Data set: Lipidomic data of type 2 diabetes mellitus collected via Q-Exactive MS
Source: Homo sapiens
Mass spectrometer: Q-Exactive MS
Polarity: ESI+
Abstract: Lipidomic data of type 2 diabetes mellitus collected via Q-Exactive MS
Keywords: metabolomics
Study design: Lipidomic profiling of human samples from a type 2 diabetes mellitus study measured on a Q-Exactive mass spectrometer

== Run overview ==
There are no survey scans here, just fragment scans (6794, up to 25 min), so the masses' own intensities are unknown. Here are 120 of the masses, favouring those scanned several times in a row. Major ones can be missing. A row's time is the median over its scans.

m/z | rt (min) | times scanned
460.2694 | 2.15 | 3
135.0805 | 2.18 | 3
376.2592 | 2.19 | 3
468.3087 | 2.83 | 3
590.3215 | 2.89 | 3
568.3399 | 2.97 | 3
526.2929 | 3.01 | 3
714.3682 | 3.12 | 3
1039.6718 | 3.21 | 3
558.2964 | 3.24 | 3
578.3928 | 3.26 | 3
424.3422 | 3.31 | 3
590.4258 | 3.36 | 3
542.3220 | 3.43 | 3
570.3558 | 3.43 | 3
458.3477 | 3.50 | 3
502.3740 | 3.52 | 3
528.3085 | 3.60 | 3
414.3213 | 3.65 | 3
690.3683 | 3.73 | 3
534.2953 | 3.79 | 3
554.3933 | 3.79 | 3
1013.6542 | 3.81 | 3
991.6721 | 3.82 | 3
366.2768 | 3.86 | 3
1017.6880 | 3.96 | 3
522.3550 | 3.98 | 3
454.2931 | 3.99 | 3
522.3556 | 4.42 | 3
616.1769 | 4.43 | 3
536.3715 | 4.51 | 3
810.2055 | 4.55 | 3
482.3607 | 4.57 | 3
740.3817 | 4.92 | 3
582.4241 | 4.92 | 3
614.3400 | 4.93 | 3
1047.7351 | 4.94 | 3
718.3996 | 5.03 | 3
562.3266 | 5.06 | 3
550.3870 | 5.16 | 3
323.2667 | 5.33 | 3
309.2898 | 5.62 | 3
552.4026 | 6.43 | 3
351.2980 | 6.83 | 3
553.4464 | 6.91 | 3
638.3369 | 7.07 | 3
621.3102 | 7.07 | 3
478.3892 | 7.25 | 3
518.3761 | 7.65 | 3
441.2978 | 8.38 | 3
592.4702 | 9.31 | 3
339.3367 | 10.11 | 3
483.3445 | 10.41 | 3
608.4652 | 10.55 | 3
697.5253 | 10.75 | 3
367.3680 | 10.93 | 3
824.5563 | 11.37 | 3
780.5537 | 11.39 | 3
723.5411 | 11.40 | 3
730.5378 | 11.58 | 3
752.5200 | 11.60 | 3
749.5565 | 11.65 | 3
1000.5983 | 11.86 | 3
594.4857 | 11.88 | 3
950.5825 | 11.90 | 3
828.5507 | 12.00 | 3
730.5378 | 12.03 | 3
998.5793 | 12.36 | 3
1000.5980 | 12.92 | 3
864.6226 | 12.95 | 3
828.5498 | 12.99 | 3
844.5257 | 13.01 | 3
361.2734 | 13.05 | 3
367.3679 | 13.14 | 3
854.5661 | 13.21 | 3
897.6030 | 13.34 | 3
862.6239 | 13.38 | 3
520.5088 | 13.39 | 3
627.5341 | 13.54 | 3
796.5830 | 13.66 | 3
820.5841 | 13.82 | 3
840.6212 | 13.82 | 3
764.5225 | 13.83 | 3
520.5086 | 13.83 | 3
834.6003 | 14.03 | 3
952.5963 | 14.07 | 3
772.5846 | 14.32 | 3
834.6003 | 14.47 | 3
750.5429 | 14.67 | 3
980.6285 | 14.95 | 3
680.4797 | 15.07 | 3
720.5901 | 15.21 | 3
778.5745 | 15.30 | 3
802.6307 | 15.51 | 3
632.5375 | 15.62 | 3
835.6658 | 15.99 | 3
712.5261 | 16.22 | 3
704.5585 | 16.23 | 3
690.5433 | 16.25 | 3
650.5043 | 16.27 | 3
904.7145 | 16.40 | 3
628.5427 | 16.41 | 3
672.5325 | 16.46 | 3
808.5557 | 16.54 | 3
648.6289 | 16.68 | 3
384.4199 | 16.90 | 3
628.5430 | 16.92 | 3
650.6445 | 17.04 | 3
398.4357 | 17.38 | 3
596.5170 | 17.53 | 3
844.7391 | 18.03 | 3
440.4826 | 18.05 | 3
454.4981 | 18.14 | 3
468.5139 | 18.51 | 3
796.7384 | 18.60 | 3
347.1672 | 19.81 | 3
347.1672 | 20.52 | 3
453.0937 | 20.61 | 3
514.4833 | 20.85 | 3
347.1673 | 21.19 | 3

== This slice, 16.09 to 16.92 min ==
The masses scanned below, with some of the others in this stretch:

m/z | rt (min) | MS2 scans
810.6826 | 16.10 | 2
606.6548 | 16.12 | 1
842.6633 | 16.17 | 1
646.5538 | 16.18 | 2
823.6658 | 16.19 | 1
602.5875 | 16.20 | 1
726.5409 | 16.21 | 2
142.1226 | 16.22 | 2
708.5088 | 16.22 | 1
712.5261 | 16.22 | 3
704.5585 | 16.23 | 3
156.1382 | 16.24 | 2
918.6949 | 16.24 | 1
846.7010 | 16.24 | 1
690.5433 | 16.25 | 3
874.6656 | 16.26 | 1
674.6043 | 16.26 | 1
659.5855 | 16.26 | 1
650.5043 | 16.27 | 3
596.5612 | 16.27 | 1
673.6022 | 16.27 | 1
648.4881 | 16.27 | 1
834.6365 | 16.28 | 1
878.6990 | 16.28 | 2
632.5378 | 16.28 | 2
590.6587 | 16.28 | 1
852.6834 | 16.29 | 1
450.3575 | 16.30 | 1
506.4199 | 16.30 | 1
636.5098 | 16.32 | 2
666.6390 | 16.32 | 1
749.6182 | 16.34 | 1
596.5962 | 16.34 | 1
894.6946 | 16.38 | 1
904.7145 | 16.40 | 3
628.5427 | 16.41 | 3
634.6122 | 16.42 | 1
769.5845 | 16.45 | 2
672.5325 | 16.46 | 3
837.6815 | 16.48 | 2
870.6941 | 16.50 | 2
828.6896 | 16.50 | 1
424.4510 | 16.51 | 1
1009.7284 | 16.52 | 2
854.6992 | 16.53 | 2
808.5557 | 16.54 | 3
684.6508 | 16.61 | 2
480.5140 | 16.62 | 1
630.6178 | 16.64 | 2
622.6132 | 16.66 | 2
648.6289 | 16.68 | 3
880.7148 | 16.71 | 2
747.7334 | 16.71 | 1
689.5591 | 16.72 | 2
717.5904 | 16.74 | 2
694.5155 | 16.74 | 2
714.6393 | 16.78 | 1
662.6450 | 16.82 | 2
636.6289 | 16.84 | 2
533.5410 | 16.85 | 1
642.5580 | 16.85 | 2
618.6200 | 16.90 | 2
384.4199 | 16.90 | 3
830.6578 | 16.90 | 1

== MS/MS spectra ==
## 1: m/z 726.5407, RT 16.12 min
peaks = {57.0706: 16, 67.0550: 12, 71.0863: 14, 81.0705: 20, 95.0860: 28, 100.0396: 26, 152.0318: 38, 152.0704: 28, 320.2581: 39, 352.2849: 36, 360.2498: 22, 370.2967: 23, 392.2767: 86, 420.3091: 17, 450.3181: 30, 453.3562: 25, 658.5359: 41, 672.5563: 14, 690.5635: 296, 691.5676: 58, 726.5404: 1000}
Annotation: Fragments with one fitting formula: 100.0396 C4H6NO2+, 95.0860 C7H11+, 81.0705 C6H9+, 57.0706 C4H9+. Formula: undetermined. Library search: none.

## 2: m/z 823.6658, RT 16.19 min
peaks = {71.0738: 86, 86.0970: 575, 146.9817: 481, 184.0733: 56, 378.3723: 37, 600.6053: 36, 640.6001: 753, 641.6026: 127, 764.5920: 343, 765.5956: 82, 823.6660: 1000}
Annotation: Ion formula C46H93N2NaO6P+; adduct and structure open.

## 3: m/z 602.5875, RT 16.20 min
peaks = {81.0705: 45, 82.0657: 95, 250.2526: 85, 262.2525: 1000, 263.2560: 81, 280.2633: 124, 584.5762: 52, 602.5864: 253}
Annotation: Ion formula C40H76NO2+; adduct and structure open.

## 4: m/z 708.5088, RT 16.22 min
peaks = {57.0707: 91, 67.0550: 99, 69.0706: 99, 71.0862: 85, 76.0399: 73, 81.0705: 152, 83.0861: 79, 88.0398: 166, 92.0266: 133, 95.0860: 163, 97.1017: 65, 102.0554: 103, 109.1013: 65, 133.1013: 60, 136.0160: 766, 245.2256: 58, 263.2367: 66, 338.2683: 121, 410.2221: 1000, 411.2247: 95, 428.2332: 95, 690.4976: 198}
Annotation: Fragments with one fitting formula: 133.1013 C10H13+, 109.1013 C8H13+, 102.0554 C4H8NO2+, 97.1017 C7H13+, 95.0860 C7H11+, 88.0398 C3H6NO2+, 83.0861 C6H11+, 81.0705 C6H9+, 76.0399 C2H6NO2+, 71.0862 C5H11+, 69.0706 C5H9+, 67.0550 C5H7+. Formula: undetermined. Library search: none.

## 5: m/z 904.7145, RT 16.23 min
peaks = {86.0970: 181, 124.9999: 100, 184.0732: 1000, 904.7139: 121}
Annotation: Ion C54H99NO7P+, likely [M+H]+ of C54H98NO7P; structure open.
Peak assignments: m/z 86.0970 C5H12N+; m/z 124.9999 C2H6O4P+; m/z 184.0732 C5H15NO4P+; m/z 904.7139 precursor

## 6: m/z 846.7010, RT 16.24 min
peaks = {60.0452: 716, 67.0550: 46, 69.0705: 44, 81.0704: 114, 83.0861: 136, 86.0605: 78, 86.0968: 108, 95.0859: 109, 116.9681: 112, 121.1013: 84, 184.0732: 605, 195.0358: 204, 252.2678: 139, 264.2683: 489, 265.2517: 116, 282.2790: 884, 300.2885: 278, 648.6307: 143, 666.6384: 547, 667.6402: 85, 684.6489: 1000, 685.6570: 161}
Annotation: Precursor loses C6H10O5 to 684.6489, C6H12O6 to 666.6384. Fragments with one fitting formula: 121.1013 C9H13+, 95.0859 C7H11+, 86.0968 C5H12N+, 86.0605 C4H8NO+, 83.0861 C6H11+, 81.0704 C6H9+. Formula: undetermined. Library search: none.

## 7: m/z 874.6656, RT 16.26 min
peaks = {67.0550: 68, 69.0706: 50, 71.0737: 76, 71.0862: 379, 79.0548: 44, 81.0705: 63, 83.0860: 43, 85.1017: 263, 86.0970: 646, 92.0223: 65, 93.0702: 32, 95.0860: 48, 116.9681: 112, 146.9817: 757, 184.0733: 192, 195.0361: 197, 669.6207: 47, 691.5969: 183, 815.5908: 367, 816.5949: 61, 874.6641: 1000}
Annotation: Best ion formula, uncertain: C50H94NNaO7P+.
Peak assignments: m/z 67.0550 C5H7+; m/z 69.0706 C5H9+; m/z 71.0862 C5H11+; m/z 79.0548 C6H7+; m/z 81.0705 C6H9+; m/z 83.0860 C6H11+; m/z 85.1017 C6H13+; m/z 86.0970 C5H12N+; m/z 93.0702 C7H9+; m/z 95.0860 C7H11+; m/z 146.9817 C2H5NaO4P+; m/z 669.6207 C45H81O3+; m/z 874.6641 precursor

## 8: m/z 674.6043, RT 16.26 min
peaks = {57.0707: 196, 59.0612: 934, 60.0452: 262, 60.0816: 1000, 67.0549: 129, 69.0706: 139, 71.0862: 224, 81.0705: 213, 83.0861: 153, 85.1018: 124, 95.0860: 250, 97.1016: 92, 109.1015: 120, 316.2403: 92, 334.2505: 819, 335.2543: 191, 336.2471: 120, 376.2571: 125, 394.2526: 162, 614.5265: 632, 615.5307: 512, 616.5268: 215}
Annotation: Fragments with one fitting formula: 109.1015 C8H13+, 97.1016 C7H13+, 95.0860 C7H11+, 85.1018 C6H13+, 83.0861 C6H11+, 81.0705 C6H9+, 71.0862 C5H11+, 69.0706 C5H9+, 67.0549 C5H7+. Formula: undetermined. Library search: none.

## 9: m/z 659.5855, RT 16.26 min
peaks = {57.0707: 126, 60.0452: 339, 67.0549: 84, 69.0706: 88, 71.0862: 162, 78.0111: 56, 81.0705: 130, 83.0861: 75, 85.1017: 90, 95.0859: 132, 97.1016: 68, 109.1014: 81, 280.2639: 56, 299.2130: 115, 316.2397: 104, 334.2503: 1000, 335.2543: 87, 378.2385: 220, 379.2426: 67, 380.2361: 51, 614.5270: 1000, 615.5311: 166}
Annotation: Fragments with one fitting formula: 109.1014 C8H13+, 97.1016 C7H13+, 95.0859 C7H11+, 85.1017 C6H13+, 83.0861 C6H11+, 81.0705 C6H9+, 71.0862 C5H11+, 69.0706 C5H9+, 67.0549 C5H7+. Formula: undetermined. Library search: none.

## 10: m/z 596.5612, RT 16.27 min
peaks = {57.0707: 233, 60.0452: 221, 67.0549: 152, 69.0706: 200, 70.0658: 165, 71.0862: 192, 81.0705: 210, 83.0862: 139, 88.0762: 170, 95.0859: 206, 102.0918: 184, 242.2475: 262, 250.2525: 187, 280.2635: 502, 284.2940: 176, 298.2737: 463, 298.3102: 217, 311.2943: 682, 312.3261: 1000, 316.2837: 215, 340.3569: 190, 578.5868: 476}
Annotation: Probably Cer 37:1;O3, C37H73NO4, as [M+H]+.
Peak assignments: m/z 57.0707 C4H9+; m/z 60.0452 C2H6NO+; m/z 67.0549 C5H7+; m/z 69.0706 C5H9+; m/z 70.0658 C4H8N+; m/z 71.0862 C5H11+; m/z 81.0705 C6H9+; m/z 83.0862 C6H11+; m/z 88.0762 C4H10NO+; m/z 95.0859 C7H11+; m/z 102.0918 C5H12NO+; m/z 280.2635 C18H34NO+; m/z 312.3261 C20H42NO+

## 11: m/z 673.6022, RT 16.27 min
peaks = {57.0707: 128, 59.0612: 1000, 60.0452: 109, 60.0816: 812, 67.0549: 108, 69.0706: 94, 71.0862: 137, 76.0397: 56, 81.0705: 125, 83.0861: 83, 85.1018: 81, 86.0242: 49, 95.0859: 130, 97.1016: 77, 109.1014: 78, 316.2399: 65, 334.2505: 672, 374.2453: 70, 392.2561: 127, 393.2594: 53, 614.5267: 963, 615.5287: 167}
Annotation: Fragments with one fitting formula: 109.1014 C8H13+, 97.1016 C7H13+, 95.0859 C7H11+, 85.1018 C6H13+, 83.0861 C6H11+, 81.0705 C6H9+, 76.0397 C2H6NO2+, 71.0862 C5H11+, 69.0706 C5H9+, 67.0549 C5H7+. Formula: undetermined. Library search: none.

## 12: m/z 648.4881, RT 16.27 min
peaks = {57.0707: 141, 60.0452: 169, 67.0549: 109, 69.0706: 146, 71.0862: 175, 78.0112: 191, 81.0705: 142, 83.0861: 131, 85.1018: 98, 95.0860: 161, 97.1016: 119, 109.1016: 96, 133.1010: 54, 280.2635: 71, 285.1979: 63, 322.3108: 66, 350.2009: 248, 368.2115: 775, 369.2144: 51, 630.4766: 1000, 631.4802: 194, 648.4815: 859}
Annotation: Fragments with one fitting formula: 109.1016 C8H13+, 97.1016 C7H13+, 95.0860 C7H11+, 85.1018 C6H13+, 83.0861 C6H11+, 81.0705 C6H9+, 71.0862 C5H11+, 69.0706 C5H9+, 67.0549 C5H7+. Formula: undetermined. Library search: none.

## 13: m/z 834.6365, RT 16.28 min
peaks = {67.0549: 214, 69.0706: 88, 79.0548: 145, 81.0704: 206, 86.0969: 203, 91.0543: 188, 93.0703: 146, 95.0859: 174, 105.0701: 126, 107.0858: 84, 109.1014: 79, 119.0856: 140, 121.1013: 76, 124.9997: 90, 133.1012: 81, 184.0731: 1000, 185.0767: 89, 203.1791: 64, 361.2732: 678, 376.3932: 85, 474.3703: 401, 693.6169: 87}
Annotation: Best ion formula, uncertain: C49H89NO7P+.
Peak assignments: m/z 67.0549 C5H7+; m/z 69.0706 C5H9+; m/z 79.0548 C6H7+; m/z 81.0704 C6H9+; m/z 86.0969 C5H12N+; m/z 91.0543 C7H7+; m/z 93.0703 C7H9+; m/z 95.0859 C7H11+; m/z 105.0701 C8H9+; m/z 107.0858 C8H11+; m/z 109.1014 C8H13+; m/z 119.0856 C9H11+; m/z 121.1013 C9H13+; m/z 124.9997 C2H6O4P+; m/z 133.1012 C10H13+; m/z 184.0731 C5H15NO4P+; m/z 203.1791 C15H23+

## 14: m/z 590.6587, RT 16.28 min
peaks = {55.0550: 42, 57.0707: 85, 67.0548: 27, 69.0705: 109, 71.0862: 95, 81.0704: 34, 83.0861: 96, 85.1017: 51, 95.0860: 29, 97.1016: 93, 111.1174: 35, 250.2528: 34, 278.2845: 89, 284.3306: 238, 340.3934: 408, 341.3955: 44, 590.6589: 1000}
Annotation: Best ion formula, uncertain: C41H84N+.

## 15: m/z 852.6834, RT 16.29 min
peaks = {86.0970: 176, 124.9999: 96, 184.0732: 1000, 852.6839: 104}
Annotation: ether phosphatidylcholine; PC O-42:4; C50H94NO7P; [M+H]+.
Peak assignments: m/z 86.0970 C5H12N+; m/z 124.9999 C2H6O4P+; m/z 184.0732 C5H15NO4P+; m/z 852.6839 precursor

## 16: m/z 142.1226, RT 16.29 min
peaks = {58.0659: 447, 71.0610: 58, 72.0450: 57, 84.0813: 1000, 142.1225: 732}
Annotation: Ion C8H16NO+, likely [M+H]+ of C8H15NO; structure open.
Peak assignments: m/z 58.0659 C3H8N+ loss of C5H8O; m/z 72.0450 C3H6NO+ loss of C5H10; m/z 84.0813 C5H10N+ loss of C3H6O; m/z 142.1225 precursor

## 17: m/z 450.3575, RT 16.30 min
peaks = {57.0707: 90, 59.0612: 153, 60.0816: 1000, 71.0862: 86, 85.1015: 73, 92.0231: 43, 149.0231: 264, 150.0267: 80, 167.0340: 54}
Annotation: Fragments with one fitting formula: 85.1015 C6H13+, 71.0862 C5H11+. Formula: undetermined. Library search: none.

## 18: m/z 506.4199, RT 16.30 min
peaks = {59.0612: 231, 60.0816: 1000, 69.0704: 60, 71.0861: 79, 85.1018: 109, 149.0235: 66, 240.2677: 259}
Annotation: Best ion formula, uncertain: C31H56NO4+. The call may need more than this one scan.
Peak assignments: m/z 69.0704 C5H9+; m/z 71.0861 C5H11+; m/z 85.1018 C6H13+; m/z 149.0235 C8H5O3+

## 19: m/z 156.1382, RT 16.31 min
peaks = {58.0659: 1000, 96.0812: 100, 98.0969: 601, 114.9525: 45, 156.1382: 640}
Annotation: Tentatively Triacetonamine, CC1(C)CC(=O)CC(C)(C)N1 (C9H17NO, [M+H]+).
Peak assignments: m/z 58.0659 C3H8N+ loss of C6H10O; m/z 96.0812 C6H10N+ loss of C3H8O; m/z 98.0969 C6H12N+ loss of C3H6O; m/z 156.1382 precursor
Chance of each structure for C9H17NO [M+H]+: Triacetonamine, CC1(C)CC(=O)CC(C)(C)N1, p=0.66; not listed, p=0.34

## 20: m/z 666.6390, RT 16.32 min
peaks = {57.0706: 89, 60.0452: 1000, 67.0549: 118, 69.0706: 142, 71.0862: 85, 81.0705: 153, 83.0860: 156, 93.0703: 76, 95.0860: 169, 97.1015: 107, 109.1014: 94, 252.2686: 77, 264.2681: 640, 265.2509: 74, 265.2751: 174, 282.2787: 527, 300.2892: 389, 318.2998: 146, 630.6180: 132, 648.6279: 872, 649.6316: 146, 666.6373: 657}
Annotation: Fragments with one fitting formula: 109.1014 C8H13+, 97.1015 C7H13+, 95.0860 C7H11+, 93.0703 C7H9+, 83.0860 C6H11+, 81.0705 C6H9+, 71.0862 C5H11+, 69.0706 C5H9+, 67.0549 C5H7+. Formula: undetermined. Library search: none.

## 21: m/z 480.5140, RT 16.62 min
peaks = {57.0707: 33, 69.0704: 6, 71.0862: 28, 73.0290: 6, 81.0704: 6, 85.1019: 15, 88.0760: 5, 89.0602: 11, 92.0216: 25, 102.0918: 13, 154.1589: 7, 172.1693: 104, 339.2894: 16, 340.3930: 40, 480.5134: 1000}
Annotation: Ion C32H66NO+, likely [M+H]+ of C32H65NO; structure open. Likely class: Fatty Acyls.
Peak assignments: m/z 57.0707 C4H9+; m/z 69.0704 C5H9+; m/z 71.0862 C5H11+; m/z 81.0704 C6H9+; m/z 85.1019 C6H13+; m/z 88.0760 C4H10NO+; m/z 102.0918 C5H12NO+; m/z 154.1589 C10H20N+; m/z 172.1693 C10H22NO+; m/z 480.5134 precursor
Chance of each structure for C32H65NO [M+H]+: CCCCCCCCCCCCCCCCCCCCCCN(C)C(=O)CCCCCCCC (in silico), p=0.15; not listed, p=0.85

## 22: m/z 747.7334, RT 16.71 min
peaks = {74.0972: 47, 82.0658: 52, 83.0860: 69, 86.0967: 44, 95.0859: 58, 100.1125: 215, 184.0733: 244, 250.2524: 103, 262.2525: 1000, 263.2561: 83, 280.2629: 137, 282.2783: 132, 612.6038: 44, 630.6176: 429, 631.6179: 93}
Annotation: Best ion formula, uncertain: C48H95N2O3+.

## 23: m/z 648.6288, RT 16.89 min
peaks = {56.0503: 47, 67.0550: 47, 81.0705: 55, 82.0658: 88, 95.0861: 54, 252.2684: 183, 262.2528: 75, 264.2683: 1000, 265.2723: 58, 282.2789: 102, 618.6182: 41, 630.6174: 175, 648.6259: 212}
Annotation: Level 3: Cer 18:1;O2/24:1 | C42H81NO3 | [M+H]+.
Peak assignments: m/z 56.0503 C3H6N+; m/z 67.0550 C5H7+; m/z 81.0705 C6H9+; m/z 82.0658 C5H8N+; m/z 95.0861 C7H11+; m/z 262.2528 C18H32N+; m/z 648.6259 precursor

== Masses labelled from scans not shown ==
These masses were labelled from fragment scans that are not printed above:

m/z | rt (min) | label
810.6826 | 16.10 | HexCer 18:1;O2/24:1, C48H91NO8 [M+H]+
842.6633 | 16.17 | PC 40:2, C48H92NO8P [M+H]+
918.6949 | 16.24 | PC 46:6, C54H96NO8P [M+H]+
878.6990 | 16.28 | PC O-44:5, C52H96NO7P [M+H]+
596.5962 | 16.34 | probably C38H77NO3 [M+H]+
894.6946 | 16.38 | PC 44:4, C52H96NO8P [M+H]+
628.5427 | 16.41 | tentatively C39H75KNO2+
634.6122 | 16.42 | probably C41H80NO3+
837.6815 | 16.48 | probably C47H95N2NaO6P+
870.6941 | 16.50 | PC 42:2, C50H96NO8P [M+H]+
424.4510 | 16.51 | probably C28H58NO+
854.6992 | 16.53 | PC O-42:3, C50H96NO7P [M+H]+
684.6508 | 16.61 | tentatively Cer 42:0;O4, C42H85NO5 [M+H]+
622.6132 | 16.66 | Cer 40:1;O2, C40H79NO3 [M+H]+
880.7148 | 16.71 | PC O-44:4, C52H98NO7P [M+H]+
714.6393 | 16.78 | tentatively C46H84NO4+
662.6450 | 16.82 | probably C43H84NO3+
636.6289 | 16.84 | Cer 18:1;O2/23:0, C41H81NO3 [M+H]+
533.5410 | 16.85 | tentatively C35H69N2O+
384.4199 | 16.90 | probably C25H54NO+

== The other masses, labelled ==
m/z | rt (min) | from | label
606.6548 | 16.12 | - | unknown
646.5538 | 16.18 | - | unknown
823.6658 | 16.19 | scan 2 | probably C46H93N2NaO6P+
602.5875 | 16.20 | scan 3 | probably C40H76NO2+
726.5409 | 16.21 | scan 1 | unknown
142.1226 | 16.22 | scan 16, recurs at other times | probably C8H15NO [M+H]+ (perhaps background, or a peak's tail)
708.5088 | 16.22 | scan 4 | unknown
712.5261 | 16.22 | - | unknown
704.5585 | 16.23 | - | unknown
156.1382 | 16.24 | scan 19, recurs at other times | tentatively Triacetonamine, C9H17NO [M+H]+, usually a lab contaminant (perhaps background, or a peak's tail)
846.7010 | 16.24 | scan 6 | unknown
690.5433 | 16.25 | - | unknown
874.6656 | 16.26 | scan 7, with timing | probably [M+Na]+ of the molecule that gives 852.6834 (PC O-42:4)
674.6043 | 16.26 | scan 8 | unknown
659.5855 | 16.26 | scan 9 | unknown
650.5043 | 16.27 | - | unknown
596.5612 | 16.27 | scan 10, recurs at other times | likely Cer 37:1;O3, C37H73NO4 [M+H]+ (perhaps background, or a peak's tail)
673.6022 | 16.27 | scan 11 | unknown
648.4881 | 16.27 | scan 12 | unknown
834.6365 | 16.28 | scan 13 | tentatively C49H89NO7P+
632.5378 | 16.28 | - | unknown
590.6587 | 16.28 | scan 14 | tentatively C41H84N+
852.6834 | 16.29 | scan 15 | PC O-42:4, C50H94NO7P [M+H]+
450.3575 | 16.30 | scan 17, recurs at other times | unknown (perhaps background, or a peak's tail)
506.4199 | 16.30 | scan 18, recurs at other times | tentatively C31H56NO4+ (perhaps background, or a peak's tail)
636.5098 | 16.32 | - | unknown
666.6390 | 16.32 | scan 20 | unknown
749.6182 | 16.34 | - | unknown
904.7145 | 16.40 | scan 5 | probably C54H98NO7P [M+H]+
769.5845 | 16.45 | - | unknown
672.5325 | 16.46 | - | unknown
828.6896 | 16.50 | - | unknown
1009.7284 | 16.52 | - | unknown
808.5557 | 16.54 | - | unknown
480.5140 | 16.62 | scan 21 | probably C32H65NO [M+H]+
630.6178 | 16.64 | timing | probably [M+H-H2O]+ of the molecule that gives 648.6289 (Cer 18:1;O2/24:1)
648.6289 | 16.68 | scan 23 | Cer 18:1;O2/24:1, C42H81NO3 [M+H]+
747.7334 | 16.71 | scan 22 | tentatively C48H95N2O3+
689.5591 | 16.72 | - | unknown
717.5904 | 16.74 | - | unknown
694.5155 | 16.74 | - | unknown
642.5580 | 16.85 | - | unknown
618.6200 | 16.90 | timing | probably [M+H-H2O]+ of the molecule that gives 636.6289 (Cer 18:1;O2/23:0)
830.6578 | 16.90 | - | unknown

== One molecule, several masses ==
- At 16.29 min, 2 masses probably come from one molecule, PC O-42:4 (C50H94NO7P): 852.6834 [M+H]+ and 874.6656 [M+Na]+.
- At 16.68 min, 2 masses probably come from one molecule, Cer 18:1;O2/24:1 (C42H81NO3): 648.6289 [M+H]+ and 630.6178 [M+H-H2O]+.
- At 16.84 min, 2 masses probably come from one molecule, Cer 18:1;O2/23:0 (C41H81NO3): 636.6289 [M+H]+ and 618.6200 [M+H-H2O]+.